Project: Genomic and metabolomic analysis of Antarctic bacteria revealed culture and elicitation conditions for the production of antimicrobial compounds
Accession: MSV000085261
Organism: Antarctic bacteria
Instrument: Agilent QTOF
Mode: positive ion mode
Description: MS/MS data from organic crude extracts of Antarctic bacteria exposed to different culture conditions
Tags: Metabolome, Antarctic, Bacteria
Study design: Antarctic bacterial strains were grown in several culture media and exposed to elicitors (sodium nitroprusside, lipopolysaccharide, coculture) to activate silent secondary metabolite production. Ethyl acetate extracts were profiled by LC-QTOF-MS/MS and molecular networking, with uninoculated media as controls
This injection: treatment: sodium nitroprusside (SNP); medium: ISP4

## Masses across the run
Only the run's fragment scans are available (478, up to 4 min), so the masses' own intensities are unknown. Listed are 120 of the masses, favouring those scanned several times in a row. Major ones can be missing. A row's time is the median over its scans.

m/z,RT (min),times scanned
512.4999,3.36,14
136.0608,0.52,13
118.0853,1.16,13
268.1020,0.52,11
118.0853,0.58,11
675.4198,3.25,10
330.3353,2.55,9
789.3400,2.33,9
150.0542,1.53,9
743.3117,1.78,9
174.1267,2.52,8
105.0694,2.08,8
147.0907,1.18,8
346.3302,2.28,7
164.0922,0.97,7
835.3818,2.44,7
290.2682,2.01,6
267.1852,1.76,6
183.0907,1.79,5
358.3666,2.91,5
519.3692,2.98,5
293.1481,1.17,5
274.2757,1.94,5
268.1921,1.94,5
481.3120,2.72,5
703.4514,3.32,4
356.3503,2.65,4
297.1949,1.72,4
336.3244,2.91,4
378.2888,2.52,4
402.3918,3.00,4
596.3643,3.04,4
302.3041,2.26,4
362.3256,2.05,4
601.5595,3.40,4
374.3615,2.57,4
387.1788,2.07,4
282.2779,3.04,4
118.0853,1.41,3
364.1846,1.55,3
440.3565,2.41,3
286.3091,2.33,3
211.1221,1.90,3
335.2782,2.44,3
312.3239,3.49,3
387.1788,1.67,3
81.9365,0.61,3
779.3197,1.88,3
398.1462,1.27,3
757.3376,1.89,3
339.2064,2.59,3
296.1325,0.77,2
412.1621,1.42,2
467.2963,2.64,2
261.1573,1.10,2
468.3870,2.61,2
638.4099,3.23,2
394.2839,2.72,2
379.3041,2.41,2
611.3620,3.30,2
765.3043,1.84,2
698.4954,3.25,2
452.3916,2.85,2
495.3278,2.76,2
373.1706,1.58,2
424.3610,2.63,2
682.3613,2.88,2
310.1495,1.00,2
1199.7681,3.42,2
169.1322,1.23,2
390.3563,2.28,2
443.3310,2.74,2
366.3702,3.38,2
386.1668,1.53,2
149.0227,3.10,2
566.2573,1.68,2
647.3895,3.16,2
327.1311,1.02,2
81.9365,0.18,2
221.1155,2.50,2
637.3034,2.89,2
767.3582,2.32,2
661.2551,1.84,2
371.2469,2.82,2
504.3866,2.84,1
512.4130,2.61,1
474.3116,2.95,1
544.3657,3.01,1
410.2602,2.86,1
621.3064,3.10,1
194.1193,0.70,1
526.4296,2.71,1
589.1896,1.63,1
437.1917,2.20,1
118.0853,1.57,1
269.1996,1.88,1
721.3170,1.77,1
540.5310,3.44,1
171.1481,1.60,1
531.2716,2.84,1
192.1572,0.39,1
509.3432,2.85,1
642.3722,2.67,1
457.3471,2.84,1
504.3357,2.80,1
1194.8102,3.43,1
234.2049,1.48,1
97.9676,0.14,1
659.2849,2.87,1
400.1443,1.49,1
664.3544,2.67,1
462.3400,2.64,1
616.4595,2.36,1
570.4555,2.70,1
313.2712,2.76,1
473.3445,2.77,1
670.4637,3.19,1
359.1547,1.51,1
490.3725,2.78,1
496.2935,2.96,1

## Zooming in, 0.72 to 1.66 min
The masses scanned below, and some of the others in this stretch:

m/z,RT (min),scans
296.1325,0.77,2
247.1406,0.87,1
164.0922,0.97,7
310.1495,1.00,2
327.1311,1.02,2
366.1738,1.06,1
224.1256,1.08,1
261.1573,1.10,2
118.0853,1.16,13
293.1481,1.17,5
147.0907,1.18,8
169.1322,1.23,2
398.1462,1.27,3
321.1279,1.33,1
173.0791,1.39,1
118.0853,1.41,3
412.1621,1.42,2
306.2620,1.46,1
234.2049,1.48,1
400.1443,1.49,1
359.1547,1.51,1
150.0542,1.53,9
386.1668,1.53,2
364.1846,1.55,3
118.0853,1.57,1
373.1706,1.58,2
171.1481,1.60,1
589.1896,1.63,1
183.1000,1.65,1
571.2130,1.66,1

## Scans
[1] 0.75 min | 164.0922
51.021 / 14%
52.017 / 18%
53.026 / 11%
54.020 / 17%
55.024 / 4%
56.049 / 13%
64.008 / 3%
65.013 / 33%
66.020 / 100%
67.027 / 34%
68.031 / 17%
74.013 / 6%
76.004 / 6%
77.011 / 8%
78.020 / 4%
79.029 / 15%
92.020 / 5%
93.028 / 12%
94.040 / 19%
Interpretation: Composition C7H10N5+; not identified further.
Peak formulas, by exact mass: 52.017: C3H2N+; 56.049: C3H6N+; 65.013: C3HN2+ (C4H9N3 lost); 67.027: C3H3N2+ (C4H7N3 lost); 79.029: C4H3N2+ (C3H7N3 lost); 94.040: C4H4N3+ (C3H6N2 lost)

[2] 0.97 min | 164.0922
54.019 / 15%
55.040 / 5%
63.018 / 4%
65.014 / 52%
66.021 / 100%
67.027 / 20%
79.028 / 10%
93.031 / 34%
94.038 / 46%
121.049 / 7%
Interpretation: Composition C7H10N5+; not identified further.
Peak formulas, by exact mass: 65.014: C3HN2+ (C4H9N3 lost); 79.028: C4H3N2+ (C3H7N3 lost); 94.038: C4H4N3+ (C3H6N2 lost); 121.049: C5H5N4+ (C2H5N lost)

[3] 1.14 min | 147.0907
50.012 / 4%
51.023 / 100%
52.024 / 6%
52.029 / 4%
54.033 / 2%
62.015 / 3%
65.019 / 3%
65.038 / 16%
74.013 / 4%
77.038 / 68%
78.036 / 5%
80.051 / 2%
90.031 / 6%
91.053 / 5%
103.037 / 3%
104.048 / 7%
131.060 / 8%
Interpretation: Composition C9H11N2+; not identified further.
Peak formulas, by exact mass: 51.023: C4H3+ (C5H8N2 lost); 65.038: C5H5+ (C4H6N2 lost); 77.038: C6H5+ (C3H6N2 lost); 91.053: C7H7+ (C2H4N2 lost); 104.048: C7H6N+ (C2H5N lost); 131.060: C8H7N2+ (CH4 lost)

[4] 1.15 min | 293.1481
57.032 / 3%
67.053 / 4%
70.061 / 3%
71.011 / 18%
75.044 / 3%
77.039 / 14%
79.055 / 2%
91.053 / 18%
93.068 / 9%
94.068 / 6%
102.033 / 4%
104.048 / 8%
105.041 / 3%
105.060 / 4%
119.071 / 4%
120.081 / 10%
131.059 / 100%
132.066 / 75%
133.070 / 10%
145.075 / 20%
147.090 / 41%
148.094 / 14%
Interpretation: C15H21N2O4+; most likely C15H20N2O4 as [M+H]+. No structure assigned. Likely class: Nucleoside and nucleotide analogues.
Peak formulas, by exact mass: 67.053: C5H7+; 77.039: C6H5+; 91.053: C7H7+; 104.048: C7H6N+; 120.081: C8H10N+; 131.059: C8H7N2+; 132.066: C5H10NO3+; 145.075: C9H9N2+; 147.090: C9H11N2+

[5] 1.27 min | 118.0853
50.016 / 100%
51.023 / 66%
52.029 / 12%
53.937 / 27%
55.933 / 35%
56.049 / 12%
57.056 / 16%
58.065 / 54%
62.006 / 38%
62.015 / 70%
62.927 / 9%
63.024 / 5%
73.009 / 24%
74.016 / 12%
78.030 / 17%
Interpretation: Best ion formula, uncertain: C5H12NO2+.
Peak formulas, by exact mass: 51.023: C4H3+; 56.049: C3H6N+ (C2H6O2 lost); 58.065: C3H8N+ (C2H4O2 lost)

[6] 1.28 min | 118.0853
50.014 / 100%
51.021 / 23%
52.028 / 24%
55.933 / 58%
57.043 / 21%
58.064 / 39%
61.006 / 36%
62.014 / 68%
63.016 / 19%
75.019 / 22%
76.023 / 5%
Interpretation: Best ion formula, uncertain: C5H12NO2+.

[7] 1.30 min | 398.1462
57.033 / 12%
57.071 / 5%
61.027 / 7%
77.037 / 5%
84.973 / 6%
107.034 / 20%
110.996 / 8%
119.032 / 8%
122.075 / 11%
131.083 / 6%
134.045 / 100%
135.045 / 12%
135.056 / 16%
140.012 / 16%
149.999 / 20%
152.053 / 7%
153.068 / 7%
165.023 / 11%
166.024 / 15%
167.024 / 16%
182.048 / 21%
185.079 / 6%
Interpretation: C16H24N5O5S+; most likely C16H23N5O5S as [M+H]+. No structure assigned. Likely class: Purine nucleosides. This scan alone may not settle the call.
Chance of each structure for C16H23N5O5S [M+H]+: 2-Methylthioribosyl-trans-zeatin, CSc1nc(NCC=C(C)CO)c2ncn(C3OC(CO)C(O)C3O)c2n1 (0.10); C=C(C)CC(O)Nc1nc(SC)nc2c1ncn2C1OC(CO)C(O)C1O (0.03); not listed (0.87)
Peak formulas, by exact mass: 57.033: C3H5O+; 57.071: C4H9+; 61.027: C2H5O2+; 77.037: C6H5+; 84.973: C3HOS+; 122.075: C3H12N3S+; 135.056: C7H7N2O+; 149.999: C7H4NOS+; 166.024: C6H4N3O3+

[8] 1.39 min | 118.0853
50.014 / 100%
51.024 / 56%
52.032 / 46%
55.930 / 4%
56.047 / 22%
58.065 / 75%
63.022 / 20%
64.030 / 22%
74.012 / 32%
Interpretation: Best ion formula, uncertain: C5H12NO2+.
Peak formulas, by exact mass: 51.024: C4H3+; 58.065: C3H8N+ (C2H4O2 lost)

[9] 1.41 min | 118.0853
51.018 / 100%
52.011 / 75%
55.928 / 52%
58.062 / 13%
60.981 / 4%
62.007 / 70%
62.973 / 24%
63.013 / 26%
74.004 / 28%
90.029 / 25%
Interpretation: Composition C5H12NO2+; not identified further. This scan alone may not settle the call. Some main peaks are unassigned, so the spectrum may be mixed.

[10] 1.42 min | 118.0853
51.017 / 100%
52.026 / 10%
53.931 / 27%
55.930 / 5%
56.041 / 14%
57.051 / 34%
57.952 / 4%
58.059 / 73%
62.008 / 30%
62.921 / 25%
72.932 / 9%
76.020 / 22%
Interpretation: Best ion formula, uncertain: C5H12NO2+. Some main peaks are unassigned, so the spectrum may be mixed.

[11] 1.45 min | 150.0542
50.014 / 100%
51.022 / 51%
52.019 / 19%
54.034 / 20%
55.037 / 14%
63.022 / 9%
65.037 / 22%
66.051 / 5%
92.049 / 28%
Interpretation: Composition C8H8NO2+; not identified further.
Peak formulas, by exact mass: 51.022: C4H3+ (C4H5NO2 lost); 54.034: C3H4N+ (C5H4O2 lost); 63.022: C5H3+ (C3H5NO2 lost); 65.037: C5H5+ (C3H3NO2 lost); 92.049: C6H6N+ (C2H2O2 lost)

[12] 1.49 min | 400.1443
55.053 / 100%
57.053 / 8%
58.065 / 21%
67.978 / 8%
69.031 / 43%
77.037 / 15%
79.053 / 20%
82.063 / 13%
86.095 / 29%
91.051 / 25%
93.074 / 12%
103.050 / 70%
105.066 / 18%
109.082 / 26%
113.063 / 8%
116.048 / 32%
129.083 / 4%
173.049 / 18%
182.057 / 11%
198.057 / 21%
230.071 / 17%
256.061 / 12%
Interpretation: Fragments with one fitting formula: 86.095 C5H12N+, 58.065 C3H8N+, 55.053 C4H7+. Formula: undetermined. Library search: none.

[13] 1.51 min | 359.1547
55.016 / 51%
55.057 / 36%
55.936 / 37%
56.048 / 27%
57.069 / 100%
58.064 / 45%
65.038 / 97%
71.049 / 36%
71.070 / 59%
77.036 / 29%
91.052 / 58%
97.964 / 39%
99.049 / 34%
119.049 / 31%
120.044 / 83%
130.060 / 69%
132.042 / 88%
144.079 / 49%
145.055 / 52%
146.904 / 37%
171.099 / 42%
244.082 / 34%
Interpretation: Fragments with one fitting formula: 65.038 C5H5+, 58.064 C3H8N+, 57.069 C4H9+, 56.048 C3H6N+, 55.016 C3H3O+. Formula: undetermined. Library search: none.

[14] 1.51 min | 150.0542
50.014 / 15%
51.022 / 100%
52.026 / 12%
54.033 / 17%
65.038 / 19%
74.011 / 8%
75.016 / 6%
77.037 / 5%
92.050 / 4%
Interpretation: Composition C8H8NO2+; not identified further.
Peak formulas, by exact mass: 51.022: C4H3+ (C4H5NO2 lost); 54.033: C3H4N+ (C5H4O2 lost); 65.038: C5H5+ (C3H3NO2 lost); 77.037: C6H5+ (C2H3NO2 lost); 92.050: C6H6N+ (C2H2O2 lost)

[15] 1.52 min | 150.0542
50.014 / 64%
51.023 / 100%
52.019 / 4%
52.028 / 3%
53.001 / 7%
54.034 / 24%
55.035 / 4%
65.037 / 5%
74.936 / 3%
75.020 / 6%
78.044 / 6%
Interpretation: Composition C8H8NO2+; not identified further.
Peak formulas, by exact mass: 51.023: C4H3+ (C4H5NO2 lost); 53.001: C3HO+ (C5H7NO lost); 54.034: C3H4N+ (C5H4O2 lost); 65.037: C5H5+ (C3H3NO2 lost)

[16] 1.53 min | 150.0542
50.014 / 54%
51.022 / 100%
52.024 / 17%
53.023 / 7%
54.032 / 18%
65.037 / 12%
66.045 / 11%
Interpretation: Composition C8H8NO2+; not identified further.
Peak formulas, by exact mass: 51.022: C4H3+ (C4H5NO2 lost); 54.032: C3H4N+ (C5H4O2 lost); 65.037: C5H5+ (C3H3NO2 lost)

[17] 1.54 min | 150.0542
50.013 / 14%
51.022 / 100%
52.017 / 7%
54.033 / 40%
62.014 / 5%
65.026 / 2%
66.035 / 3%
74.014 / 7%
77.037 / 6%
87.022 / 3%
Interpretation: Composition C8H8NO2+; not identified further.
Peak formulas, by exact mass: 51.022: C4H3+ (C4H5NO2 lost); 52.017: C3H2N+ (C5H6O2 lost); 54.033: C3H4N+ (C5H4O2 lost); 77.037: C6H5+ (C2H3NO2 lost)

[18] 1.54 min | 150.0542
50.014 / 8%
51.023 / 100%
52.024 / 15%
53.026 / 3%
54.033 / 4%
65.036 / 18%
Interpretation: Composition C8H8NO2+; not identified further.
Peak formulas, by exact mass: 51.023: C4H3+ (C4H5NO2 lost); 54.033: C3H4N+ (C5H4O2 lost)

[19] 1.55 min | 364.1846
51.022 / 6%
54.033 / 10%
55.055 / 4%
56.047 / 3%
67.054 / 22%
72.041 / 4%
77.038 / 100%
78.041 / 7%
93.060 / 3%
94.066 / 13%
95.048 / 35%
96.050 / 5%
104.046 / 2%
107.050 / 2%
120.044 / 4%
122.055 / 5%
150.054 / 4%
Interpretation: Fragments with one fitting formula: 94.066 C6H8N+, 67.054 C5H7+, 54.033 C3H4N+. Formula candidates: C18H26N3O5+, score 0.16. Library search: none.

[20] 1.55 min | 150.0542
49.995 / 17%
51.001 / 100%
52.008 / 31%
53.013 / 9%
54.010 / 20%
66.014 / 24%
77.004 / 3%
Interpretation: Composition C8H8NO2+; not identified further. This scan alone may not settle the call. Some main peaks are unassigned, so the spectrum may be mixed.

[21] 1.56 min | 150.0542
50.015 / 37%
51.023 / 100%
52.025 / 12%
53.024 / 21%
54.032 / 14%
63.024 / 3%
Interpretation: Composition C8H8NO2+; not identified further.
Peak formulas, by exact mass: 51.023: C4H3+ (C4H5NO2 lost)

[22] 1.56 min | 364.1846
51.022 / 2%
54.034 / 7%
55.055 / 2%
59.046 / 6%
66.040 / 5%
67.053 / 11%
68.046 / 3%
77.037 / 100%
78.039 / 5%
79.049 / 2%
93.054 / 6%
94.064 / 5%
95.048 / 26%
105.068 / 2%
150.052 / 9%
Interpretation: Fragments with one fitting formula: 93.054 C3H9O3+, 54.034 C3H4N+. Formula candidates: C18H26N3O5+, score 0.19. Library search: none.

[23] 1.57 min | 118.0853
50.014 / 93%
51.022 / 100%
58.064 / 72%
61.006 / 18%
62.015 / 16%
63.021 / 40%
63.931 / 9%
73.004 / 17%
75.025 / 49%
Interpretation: Best ion formula, uncertain: C5H12NO2+.
Peak formulas, by exact mass: 51.022: C4H3+; 58.064: C3H8N+ (C2H4O2 lost)

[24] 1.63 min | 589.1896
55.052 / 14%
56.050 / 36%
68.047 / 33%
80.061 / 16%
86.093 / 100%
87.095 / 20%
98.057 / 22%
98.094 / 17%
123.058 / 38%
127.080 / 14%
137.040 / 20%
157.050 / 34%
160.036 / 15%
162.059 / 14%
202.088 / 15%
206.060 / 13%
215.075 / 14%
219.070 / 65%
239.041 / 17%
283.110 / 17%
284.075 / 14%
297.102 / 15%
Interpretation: Fragments with one fitting formula: 56.050 C3H6N+, 55.052 C4H7+. Formula: undetermined. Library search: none.

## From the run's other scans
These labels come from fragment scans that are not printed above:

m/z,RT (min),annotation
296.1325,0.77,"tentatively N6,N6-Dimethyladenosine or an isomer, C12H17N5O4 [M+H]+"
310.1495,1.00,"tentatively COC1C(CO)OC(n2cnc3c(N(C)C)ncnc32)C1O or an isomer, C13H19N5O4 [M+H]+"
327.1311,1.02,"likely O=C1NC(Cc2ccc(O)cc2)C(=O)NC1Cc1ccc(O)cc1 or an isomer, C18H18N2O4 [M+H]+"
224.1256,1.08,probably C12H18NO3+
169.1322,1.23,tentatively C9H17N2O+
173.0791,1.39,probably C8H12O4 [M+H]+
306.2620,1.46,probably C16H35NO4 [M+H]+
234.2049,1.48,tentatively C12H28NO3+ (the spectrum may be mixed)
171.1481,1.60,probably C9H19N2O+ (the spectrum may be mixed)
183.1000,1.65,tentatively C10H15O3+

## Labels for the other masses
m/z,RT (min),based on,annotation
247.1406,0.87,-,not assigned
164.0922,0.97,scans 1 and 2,C7H10N5+
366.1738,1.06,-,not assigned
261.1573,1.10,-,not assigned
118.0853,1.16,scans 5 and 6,tentatively C5H12NO2+
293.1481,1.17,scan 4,probably C15H20N2O4 [M+H]+
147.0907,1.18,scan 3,C9H11N2+
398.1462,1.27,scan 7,probably C16H23N5O5S [M+H]+
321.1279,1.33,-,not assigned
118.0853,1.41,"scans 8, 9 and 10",tentatively C5H12NO2+
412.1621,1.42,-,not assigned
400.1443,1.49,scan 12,not assigned
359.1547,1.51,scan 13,not assigned
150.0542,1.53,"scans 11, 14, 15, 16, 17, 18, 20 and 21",C8H8NO2+
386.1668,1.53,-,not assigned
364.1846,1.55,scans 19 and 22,not assigned
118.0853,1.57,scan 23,tentatively C5H12NO2+
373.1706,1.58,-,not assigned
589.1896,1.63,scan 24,not assigned
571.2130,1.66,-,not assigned